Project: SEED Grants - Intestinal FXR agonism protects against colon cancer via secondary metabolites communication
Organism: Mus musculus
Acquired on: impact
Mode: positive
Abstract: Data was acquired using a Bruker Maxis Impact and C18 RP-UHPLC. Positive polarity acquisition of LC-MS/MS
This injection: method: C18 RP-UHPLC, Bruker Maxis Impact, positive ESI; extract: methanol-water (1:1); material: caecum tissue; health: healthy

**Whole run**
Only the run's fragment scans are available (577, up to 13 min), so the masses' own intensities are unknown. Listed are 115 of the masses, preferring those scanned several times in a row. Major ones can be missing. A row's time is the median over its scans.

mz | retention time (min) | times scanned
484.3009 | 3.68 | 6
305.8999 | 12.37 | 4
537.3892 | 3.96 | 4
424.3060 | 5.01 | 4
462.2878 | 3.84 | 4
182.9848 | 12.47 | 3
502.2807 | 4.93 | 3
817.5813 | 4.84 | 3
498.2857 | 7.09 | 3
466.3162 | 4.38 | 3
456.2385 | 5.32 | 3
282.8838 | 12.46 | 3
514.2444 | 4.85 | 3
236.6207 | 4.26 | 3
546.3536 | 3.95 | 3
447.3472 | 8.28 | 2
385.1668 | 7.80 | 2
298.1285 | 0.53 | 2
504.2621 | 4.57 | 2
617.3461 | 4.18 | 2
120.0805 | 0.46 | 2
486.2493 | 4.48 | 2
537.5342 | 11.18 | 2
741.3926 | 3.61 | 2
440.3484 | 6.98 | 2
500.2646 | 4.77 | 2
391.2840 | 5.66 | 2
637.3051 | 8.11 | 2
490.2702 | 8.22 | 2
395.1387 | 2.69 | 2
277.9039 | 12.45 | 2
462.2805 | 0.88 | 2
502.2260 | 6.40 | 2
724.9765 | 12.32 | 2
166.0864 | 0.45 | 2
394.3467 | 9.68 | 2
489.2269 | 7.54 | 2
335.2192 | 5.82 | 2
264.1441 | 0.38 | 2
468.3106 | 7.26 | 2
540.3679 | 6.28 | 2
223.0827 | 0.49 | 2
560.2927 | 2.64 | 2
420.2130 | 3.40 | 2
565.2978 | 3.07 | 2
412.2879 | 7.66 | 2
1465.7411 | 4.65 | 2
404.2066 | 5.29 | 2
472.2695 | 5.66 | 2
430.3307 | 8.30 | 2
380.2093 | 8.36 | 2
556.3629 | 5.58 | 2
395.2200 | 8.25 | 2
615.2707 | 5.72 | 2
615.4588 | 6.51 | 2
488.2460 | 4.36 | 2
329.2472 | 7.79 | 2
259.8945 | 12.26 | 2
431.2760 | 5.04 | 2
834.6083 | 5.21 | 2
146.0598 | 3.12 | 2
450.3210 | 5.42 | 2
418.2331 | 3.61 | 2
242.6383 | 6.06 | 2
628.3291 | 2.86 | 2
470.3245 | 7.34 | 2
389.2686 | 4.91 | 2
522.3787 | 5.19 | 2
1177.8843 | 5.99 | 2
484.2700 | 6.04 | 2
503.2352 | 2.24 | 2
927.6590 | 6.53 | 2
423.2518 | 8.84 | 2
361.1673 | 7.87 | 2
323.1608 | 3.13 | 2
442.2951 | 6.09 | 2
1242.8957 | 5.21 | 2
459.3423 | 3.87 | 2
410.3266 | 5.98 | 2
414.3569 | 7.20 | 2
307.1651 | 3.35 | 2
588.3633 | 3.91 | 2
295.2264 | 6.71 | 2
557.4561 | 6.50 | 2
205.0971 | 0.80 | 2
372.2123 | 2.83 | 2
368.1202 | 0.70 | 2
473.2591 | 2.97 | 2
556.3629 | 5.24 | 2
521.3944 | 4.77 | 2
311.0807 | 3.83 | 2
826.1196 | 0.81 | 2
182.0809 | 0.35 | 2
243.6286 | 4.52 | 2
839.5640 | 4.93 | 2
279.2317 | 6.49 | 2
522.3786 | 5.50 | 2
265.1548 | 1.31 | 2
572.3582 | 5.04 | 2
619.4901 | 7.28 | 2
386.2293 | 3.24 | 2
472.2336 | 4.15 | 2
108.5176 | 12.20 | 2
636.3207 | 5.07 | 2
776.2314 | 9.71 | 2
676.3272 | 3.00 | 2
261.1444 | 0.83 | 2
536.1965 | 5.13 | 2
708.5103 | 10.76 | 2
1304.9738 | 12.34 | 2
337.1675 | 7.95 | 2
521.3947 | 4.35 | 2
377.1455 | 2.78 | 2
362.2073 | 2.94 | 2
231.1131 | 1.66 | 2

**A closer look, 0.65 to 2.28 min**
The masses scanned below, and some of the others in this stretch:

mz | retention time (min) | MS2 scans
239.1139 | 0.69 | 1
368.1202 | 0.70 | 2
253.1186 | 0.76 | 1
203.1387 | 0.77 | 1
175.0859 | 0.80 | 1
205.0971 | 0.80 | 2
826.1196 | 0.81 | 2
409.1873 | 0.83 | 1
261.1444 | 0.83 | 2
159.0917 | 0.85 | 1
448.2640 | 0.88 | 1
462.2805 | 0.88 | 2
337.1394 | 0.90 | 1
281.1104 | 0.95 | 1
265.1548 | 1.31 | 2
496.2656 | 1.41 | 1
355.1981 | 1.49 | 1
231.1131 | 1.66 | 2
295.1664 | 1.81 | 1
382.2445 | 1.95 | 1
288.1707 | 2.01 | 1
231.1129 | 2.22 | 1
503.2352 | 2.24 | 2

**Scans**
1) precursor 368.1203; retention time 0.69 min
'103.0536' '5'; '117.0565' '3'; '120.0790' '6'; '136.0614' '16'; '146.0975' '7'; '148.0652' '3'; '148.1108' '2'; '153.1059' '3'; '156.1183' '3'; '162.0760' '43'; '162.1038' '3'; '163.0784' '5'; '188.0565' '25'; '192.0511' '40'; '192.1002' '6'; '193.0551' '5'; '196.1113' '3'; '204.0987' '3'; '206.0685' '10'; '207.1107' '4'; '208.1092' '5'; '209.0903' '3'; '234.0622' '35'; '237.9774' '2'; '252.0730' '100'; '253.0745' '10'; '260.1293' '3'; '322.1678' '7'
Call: Ion C14H18N5O7+, likely [M+H]+ of C14H17N5O7; structure open. (p = 0.95).
Annotated peaks:
  103.0536: C8H7+
  136.0614: C5H6N5+
  162.0760: C6H12NO4+
  188.0565: C8H6N5O+
  192.0511: C7H6N5O2+
  206.0685: C10H10N2O3+•
  234.0622: C9H8N5O3+
  252.0730: C9H10N5O4+
Candidates for C14H17N5O7 [M+H]+, with the chance of each:
  O=C(O)CC(Nc1ncnc2c1ncn2C1CC(O)C(CO)O1)C(=O)O (in silico) (0.21)
  not listed (0.79)

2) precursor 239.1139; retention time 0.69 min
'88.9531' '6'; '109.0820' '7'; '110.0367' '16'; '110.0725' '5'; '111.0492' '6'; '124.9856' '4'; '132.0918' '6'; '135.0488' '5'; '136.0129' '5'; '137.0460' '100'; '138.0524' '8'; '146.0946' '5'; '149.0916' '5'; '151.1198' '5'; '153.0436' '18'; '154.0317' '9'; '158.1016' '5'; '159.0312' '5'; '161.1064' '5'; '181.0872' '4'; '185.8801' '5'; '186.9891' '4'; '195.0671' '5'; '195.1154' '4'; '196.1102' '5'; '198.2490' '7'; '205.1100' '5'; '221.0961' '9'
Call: Ion C10H15N4O3+, likely [M+H]+ of C10H14N4O3; structure open. (p = 0.78).
Annotated peaks:
  110.0367: C6H6O2+•
  137.0460: C5H5N4O+

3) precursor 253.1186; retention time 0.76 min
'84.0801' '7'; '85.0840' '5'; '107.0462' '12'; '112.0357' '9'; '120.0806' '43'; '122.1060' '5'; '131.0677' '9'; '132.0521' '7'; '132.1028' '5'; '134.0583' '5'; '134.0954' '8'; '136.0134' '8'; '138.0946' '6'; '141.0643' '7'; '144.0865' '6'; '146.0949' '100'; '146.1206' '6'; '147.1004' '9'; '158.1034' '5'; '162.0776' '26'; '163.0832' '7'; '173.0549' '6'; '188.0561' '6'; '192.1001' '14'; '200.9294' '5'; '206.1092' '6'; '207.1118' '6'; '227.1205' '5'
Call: Ion formula probably C12H17N2O4+. This scan alone may not settle the call.

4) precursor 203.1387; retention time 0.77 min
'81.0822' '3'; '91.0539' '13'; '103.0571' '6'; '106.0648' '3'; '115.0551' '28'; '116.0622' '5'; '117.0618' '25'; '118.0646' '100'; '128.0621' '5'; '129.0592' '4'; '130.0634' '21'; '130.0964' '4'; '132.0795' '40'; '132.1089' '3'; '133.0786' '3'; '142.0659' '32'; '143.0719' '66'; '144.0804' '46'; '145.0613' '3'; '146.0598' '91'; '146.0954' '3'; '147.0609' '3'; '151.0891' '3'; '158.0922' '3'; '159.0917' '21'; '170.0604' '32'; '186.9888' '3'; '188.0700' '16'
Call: [M+H]+ of C9H18N2O3; a weak lead is Ala-Leu, CC(C)CC(NC(=O)C(C)N)C(=O)O or something close to it. Some main peaks are unassigned, so the spectrum may be mixed.

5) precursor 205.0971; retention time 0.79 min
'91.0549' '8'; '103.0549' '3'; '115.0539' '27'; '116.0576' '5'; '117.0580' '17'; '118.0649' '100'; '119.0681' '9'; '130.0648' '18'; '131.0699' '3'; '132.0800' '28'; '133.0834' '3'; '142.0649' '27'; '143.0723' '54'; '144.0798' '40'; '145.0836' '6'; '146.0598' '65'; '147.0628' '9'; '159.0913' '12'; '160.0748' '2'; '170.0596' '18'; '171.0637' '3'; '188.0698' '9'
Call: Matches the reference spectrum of Tryptophan. Formula C11H12N2O2, ion [M+H]+, structure NC(Cc1c[nH]c2ccccc12)C(=O)O.
Annotated peaks:
  91.0549: C7H7+
  115.0539: C9H7+
  117.0580: C8H7N+•
  118.0649: C8H8N+ from *c1c[nH]c2ccccc12
  130.0648: C9H8N+ indolylmethyl (quinolinium)
  132.0800: C9H10N+ from *Cc1c[nH]c2ccccc12
  142.0649: C10H8N+
  143.0723: C10H9N+•
  144.0798: C10H10N+
  146.0598: C9H8NO+
  159.0913: C10H11N2+ tryptophan immonium
  170.0596: C11H8NO+
  188.0698: C11H10NO2+

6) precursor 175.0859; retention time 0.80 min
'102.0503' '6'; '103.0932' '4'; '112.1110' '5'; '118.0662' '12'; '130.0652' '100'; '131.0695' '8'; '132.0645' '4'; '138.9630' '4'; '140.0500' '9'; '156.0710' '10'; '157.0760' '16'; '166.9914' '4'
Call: Ion C10H11N2O+, likely [M+H]+ of C10H10N2O; structure open. This scan alone may not settle the call. (p = 0.90).
Annotated peaks:
  130.0652: C9H8N+
  140.0500: C10H6N+
  157.0760: C10H9N2+
Candidates for C10H10N2O [M+H]+, with the chance of each:
  2-amino-1-(1H-indol-3-yl)ethanone, NCC(=O)c1c[nH]c2ccccc12 (0.31)
  not listed (0.69)

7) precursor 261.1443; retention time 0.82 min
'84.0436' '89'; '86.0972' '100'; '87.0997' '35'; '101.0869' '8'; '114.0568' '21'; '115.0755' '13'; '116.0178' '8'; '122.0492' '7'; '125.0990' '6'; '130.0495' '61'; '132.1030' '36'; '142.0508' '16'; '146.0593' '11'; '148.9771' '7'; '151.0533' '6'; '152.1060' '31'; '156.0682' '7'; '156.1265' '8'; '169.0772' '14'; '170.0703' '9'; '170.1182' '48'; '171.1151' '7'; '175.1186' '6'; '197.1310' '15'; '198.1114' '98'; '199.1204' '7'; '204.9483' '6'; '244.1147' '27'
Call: Ion C11H21N2O5+, likely [M+H]+ of C11H20N2O5; structure open. This scan alone may not settle the call. (p = 0.77).
Annotated peaks:
  84.0436: C4H6NO+
  86.0972: C5H12N+
  115.0755: C6H11O2+
  130.0495: C5H8NO3+
  146.0593: C9H8NO+
  152.1060: C9H14NO+
  170.1182: C9H16NO2+
  198.1114: C10H16NO3+
Candidates for C11H20N2O5 [M+H]+, with the chance of each:
  gamma-Glutamylleucine, CC(C)CC(NC(=O)CCC(N)C(=O)O)C(=O)O (0.16)
  gamma-Glu-Ile, CCC(C)C(NC(=O)CCC(N)C(=O)O)C(=O)O (0.16)
  CC(C)CC(NC(CCC(N)=O)C(=O)O)C(=O)O (0.04)
  not listed (0.64)

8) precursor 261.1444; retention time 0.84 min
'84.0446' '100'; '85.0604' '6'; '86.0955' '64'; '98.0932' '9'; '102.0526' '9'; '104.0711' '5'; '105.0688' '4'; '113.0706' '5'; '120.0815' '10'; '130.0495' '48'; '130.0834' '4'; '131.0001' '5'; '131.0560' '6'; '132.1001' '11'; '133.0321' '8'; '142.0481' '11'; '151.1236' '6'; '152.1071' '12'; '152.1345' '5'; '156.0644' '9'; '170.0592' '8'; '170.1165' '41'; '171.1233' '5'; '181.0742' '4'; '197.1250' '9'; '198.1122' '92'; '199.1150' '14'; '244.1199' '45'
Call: Ion C11H21N2O5+, likely [M+H]+ of C11H20N2O5; structure open. (p = 0.74). Class: Carboxylic acids and derivatives. This scan alone may not settle the call.
Annotated peaks:
  84.0446: C4H6NO+
  86.0955: C5H12N+
  104.0711: C4H10NO2+
  105.0688: C8H9+
  113.0706: C5H9N2O+
  120.0815: C8H10N+
  130.0495: C5H8NO3+
  151.1236: C9H15N2+
  152.1071: C9H14NO+
  156.0644: C7H10NO3+
  170.1165: C9H16NO2+
  198.1122: C10H16NO3+
Candidates for C11H20N2O5 [M+H]+, with the chance of each:
  gamma-Glutamylleucine, CC(C)CC(NC(=O)CCC(N)C(=O)O)C(=O)O (0.14)
  gamma-Glu-Ile, CCC(C)C(NC(=O)CCC(N)C(=O)O)C(=O)O (0.14)
  not listed (0.72)

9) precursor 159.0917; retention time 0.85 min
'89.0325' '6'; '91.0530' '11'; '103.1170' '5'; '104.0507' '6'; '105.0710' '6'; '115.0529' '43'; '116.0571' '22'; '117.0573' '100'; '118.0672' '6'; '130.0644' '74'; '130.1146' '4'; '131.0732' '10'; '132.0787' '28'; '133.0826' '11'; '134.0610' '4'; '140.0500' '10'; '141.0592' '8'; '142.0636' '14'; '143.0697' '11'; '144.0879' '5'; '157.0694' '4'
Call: Ion C10H11N2+, likely [M+H]+ of C10H10N2; structure open. (p = 0.88). Class: Indoles and derivatives. This scan alone may not settle the call.
Annotated peaks:
  117.0573: C8H7N+•
  130.0644: C9H8N+
  131.0732: C9H9N+•
Candidates for C10H10N2 [M+H]+, with the chance of each:
  1,2,3,4-tetrahydropyrrolo[2,3-b]indole, c1ccc2c3c([nH]c2c1)NCC3 (0.35)
  3-(aziridin-2-yl)-1H-indole, c1ccc2c(C3CN3)c[nH]c2c1 (0.13)
  2-(1H-indol-3-yl)ethanimine, N=CCc1c[nH]c2ccccc12 (0.07)
  not listed (0.45)

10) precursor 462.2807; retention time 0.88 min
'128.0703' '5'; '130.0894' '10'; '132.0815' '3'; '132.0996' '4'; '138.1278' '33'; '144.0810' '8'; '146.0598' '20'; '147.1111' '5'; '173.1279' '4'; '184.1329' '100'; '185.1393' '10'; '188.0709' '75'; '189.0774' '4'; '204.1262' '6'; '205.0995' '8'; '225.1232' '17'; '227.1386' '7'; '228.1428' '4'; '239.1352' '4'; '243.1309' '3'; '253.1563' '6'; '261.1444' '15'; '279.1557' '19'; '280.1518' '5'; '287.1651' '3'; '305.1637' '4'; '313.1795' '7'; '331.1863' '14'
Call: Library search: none. Formula: undetermined. By mass alone: 144.0810 C10H10N+, 138.1278 C9H16N+.

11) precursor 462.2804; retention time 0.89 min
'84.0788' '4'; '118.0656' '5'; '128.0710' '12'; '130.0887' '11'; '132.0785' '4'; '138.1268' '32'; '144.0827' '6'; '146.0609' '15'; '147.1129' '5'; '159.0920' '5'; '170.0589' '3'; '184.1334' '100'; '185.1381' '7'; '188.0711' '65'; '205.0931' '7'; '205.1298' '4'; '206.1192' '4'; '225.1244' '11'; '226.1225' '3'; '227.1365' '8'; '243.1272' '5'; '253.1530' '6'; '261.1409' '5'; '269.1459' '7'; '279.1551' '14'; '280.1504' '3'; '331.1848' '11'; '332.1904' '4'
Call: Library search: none. Formula: undetermined. By mass alone: 159.0920 C10H11N2+, 147.1129 C6H15N2O2+.

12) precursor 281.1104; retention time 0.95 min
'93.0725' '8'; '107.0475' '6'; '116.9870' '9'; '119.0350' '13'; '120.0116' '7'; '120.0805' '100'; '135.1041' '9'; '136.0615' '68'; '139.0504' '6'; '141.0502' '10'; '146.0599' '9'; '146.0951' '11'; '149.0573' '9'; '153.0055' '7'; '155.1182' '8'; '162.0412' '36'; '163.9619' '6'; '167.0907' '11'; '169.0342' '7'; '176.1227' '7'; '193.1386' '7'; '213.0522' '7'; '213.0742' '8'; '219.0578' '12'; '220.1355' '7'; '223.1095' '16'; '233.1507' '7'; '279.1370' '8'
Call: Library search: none. Formula: undetermined. By mass alone: 162.0412 C6H4N5O+, 155.1182 C8H15N2O+, 139.0504 C6H7N2O2+, 136.0615 C5H6N5+, 120.0805 C8H10N+, 119.0350 C5H3N4+. Often a marker: 136.0615 (protonated adenine), 120.0805 (phenylalanine immonium); isomers are possible.

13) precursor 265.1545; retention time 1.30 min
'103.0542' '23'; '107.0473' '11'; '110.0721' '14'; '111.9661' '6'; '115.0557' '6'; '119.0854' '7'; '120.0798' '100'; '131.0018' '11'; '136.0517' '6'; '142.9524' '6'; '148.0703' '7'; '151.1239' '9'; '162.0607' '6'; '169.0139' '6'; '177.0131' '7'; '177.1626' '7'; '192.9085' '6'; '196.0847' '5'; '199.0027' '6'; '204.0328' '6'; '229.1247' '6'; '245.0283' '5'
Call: Ion C14H21N2O3+, likely [M+H]+ of C14H20N2O3; structure open. (p = 0.95).
Annotated peaks:
  103.0542: C8H7+
  119.0854: C9H11+
  120.0798: C8H10N+
  177.1626: C13H21+

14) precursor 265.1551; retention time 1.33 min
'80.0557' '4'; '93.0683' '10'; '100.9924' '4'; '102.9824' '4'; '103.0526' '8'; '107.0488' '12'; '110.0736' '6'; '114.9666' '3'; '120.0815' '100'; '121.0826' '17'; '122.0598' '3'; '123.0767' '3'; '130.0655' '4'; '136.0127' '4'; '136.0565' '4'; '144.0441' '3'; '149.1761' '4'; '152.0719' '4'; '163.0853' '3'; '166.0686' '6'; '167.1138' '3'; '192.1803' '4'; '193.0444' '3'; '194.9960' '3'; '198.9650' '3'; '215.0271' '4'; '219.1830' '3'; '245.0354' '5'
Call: Ion formula probably C14H21N2O3+. (p = 0.58). Class: Carboxylic acids and derivatives.
Annotated peaks:
  107.0488: C7H7O+
  120.0815: C8H10N+
  130.0655: C9H8N+

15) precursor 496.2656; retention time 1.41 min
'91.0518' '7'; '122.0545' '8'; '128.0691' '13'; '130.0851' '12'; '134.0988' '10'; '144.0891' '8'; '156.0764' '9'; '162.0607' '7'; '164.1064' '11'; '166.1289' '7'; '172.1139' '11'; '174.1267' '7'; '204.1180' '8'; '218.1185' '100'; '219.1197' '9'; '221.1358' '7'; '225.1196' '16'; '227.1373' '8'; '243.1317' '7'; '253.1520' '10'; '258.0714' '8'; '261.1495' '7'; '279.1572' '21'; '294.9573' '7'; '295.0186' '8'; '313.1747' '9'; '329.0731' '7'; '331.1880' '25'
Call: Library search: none. Formula: undetermined. By mass alone: 164.1064 C10H14NO+, 156.0764 C6H10N3O2+.

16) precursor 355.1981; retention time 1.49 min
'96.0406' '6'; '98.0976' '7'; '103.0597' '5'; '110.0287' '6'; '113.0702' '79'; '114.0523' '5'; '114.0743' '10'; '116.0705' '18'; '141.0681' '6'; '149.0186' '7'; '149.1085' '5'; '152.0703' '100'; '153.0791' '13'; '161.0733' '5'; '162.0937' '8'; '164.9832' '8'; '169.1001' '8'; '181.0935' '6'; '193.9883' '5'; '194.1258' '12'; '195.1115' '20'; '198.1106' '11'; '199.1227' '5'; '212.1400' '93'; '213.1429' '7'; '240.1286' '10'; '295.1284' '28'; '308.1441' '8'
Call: Ion formula probably C16H27N4O5+. (p = 0.63).
Annotated peaks:
  113.0702: C5H9N2O+
  116.0705: C5H10NO2+
  149.0186: C3H5N2O5+
  152.0703: C8H10NO2+
  153.0791: C8H11NO2+•
  169.1001: C13H13+
  181.0935: C4H13N4O4+
  198.1106: C8H14N4O2+•
  199.1227: C13H15N2+
  212.1400: C10H18N3O2+
  295.1284: C14H19N2O5+

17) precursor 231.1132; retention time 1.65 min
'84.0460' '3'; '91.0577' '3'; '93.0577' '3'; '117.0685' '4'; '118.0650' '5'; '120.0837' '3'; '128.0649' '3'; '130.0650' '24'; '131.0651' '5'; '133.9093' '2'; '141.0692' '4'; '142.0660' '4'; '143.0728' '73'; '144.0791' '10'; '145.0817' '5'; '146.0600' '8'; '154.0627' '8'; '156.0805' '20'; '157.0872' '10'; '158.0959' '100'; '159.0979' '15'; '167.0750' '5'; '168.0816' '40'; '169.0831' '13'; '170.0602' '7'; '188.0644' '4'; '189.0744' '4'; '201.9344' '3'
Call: Likely Tetrahydroharman-3-carboxylic acid, CC1NC(C(=O)O)Cc2c1[nH]c1ccccc21 or a close isomer (C13H14N2O2, [M+H]+). (p = 0.84).
Annotated peaks:
  118.0650: C8H8N+
  130.0650: C9H8N+
  143.0728: C10H9N+•
  146.0600: C9H8NO+
  156.0805: C11H10N+
  158.0959: C11H12N+
  170.0602: C11H8NO+
Candidates for C13H14N2O2 [M+H]+, with the chance of each:
  Tetrahydroharman-3-carboxylic acid, CC1NC(C(=O)O)Cc2c1[nH]c1ccccc21 (0.50)
  not listed (0.50)

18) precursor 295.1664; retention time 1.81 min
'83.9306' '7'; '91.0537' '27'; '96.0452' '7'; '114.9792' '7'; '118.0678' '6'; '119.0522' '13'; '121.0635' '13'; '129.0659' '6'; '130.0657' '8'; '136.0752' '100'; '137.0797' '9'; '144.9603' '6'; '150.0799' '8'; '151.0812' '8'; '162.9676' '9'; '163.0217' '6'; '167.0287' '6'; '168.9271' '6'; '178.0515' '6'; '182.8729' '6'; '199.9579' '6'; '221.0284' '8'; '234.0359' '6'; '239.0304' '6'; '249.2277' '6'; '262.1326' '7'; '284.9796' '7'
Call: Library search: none. Formula: undetermined. By mass alone: 136.0752 C8H10NO+, 129.0659 C5H9N2O2+, 91.0537 C7H7+. Often a marker: 136.0752 (tyrosine immonium), 91.0537 (benzyl or tropylium); isomers are possible.

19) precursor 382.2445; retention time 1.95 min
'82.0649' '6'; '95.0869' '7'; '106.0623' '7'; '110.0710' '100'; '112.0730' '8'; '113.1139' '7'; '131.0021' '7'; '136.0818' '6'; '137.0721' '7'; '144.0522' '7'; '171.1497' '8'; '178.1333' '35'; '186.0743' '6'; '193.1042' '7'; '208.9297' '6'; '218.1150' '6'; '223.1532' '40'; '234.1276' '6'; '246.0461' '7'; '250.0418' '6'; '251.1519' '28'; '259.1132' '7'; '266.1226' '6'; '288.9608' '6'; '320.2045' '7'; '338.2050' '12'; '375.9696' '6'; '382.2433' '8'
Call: [M+H]+ of C18H31N5O4; a weak lead is CCC(C)C(NC(=O)C(NC(=O)C(N)Cc1cnc[nH]1)C(C)CC)C(=O)O or something close to it. (p = 0.50).
Annotated peaks:
  82.0649: C5H8N+
  110.0710: C5H8N3+
  171.1497: C9H19N2O+
  178.1333: C10H16N3+
  251.1519: C14H21NO3+•
  382.2433: C18H32N5O4+ precursor
Candidates for C18H31N5O4 [M+H]+, with the chance of each:
  CCC(C)C(NC(=O)C(NC(=O)C(N)Cc1cnc[nH]1)C(C)CC)C(=O)O (0.15)
  CC(C)CC(NC(=O)C(CC(C)C)NC(=O)C(N)Cc1cnc[nH]1)C(=O)O (0.14)
  CCC(C)C(NC(=O)C(N)Cc1cnc[nH]1)C(=O)NC(CC(C)C)C(=O)O (0.10)
  CCC(C)C(NC(=O)C(Cc1cnc[nH]1)NC(=O)C(N)CC(C)C)C(=O)O (0.09)
  CC(C)CC(N)C(=O)NC(Cc1cnc[nH]1)C(=O)NC(CC(C)C)C(=O)O (0.08)
  not listed (0.44)

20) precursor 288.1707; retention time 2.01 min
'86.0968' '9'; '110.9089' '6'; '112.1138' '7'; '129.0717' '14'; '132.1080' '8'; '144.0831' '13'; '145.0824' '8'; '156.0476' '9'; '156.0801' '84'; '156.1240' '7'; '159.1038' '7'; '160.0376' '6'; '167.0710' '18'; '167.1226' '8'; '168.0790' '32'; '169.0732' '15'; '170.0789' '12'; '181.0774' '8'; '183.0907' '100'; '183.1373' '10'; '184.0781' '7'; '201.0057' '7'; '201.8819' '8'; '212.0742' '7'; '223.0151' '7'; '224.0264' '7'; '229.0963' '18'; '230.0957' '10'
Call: Ion C16H22N3O2+, likely [M+H]+ of C16H21N3O2; structure open. This scan alone may not settle the call. (p = 0.80).
Annotated peaks:
  86.0968: C5H12N+
  156.0801: C11H10N+
  183.0907: C12H11N2+
  183.1373: C11H19O2+
  229.0963: C13H13N2O2+

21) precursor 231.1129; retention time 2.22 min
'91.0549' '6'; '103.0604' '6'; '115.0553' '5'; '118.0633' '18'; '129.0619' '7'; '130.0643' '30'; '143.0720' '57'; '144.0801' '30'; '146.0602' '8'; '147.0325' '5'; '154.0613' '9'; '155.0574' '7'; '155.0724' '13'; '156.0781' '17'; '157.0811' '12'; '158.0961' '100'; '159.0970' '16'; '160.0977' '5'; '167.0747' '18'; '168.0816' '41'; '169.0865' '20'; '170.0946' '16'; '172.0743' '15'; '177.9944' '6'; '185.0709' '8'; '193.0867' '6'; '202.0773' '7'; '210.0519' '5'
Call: [M+H]+ of C13H14N2O2, probably Tetrahydroharman-3-carboxylic acid, CC1NC(C(=O)O)Cc2c1[nH]c1ccccc21. This scan alone may not settle the call. (p = 0.75).
Annotated peaks:
  91.0549: C7H7+
  130.0643: C9H8N+ indolylmethyl (quinolinium)
  143.0720: C10H9N+•
  144.0801: C10H10N+
  146.0602: C9H8NO+
  155.0724: C11H9N+•
  158.0961: C11H12N+
  185.0709: C11H9N2O+
Candidates for C13H14N2O2 [M+H]+, with the chance of each:
  Tetrahydroharman-3-carboxylic acid, CC1NC(C(=O)O)Cc2c1[nH]c1ccccc21 (0.75)
  not listed (0.25)

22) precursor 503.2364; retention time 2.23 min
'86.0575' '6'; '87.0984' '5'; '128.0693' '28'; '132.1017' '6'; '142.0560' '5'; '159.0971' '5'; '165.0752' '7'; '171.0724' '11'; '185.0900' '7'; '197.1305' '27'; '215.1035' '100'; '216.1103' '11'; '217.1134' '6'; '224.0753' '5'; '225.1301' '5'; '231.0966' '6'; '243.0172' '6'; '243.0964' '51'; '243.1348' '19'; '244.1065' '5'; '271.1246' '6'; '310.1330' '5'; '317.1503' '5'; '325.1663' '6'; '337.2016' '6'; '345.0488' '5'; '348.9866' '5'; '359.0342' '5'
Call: Ion formula probably C21H35N4O10+. This scan alone may not settle the call.

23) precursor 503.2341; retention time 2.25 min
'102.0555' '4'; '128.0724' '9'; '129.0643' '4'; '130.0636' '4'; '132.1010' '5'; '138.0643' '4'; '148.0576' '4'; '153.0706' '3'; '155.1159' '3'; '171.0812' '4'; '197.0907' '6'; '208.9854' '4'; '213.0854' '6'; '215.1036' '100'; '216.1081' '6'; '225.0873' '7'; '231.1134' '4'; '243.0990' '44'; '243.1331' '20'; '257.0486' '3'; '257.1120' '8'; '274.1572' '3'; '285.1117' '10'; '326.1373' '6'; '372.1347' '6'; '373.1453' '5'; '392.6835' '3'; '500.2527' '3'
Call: The ion is C21H35N4O10+. This scan alone may not settle the call.

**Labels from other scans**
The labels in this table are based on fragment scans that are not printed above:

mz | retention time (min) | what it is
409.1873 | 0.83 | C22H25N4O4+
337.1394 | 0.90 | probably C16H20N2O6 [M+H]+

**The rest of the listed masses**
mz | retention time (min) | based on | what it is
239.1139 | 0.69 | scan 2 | probably C10H14N4O3 [M+H]+
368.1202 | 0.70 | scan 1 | probably C14H17N5O7 [M+H]+
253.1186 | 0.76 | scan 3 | tentatively C12H17N2O4+
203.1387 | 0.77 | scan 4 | tentatively Ala-Leu or an isomer, C9H18N2O3 [M+H]+ (the spectrum may be mixed)
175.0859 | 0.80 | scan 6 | probably C10H10N2O [M+H]+
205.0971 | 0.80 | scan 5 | putatively Tryptophan, C11H12N2O2 [M+H]+
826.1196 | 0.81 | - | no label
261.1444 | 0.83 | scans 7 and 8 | probably C11H20N2O5 [M+H]+
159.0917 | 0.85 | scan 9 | probably C10H10N2 [M+H]+
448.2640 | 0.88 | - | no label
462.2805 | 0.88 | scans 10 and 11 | no label
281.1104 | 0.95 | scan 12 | no label
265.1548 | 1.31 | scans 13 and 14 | probably C14H20N2O3 [M+H]+
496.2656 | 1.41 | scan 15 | no label
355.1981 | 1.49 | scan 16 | tentatively C16H27N4O5+
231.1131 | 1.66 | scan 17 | likely Tetrahydroharman-3-carboxylic acid or an isomer, C13H14N2O2 [M+H]+
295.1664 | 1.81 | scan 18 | no label
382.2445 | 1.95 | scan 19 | tentatively CCC(C)C(NC(=O)C(NC(=O)C(N)Cc1cnc[nH]1)C(C)CC)C(=O)O or an isomer, C18H31N5O4 [M+H]+
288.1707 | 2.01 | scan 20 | probably C16H21N3O2 [M+H]+
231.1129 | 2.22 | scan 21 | likely Tetrahydroharman-3-carboxylic acid, C13H14N2O2 [M+H]+
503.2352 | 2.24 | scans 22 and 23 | tentatively C21H35N4O10+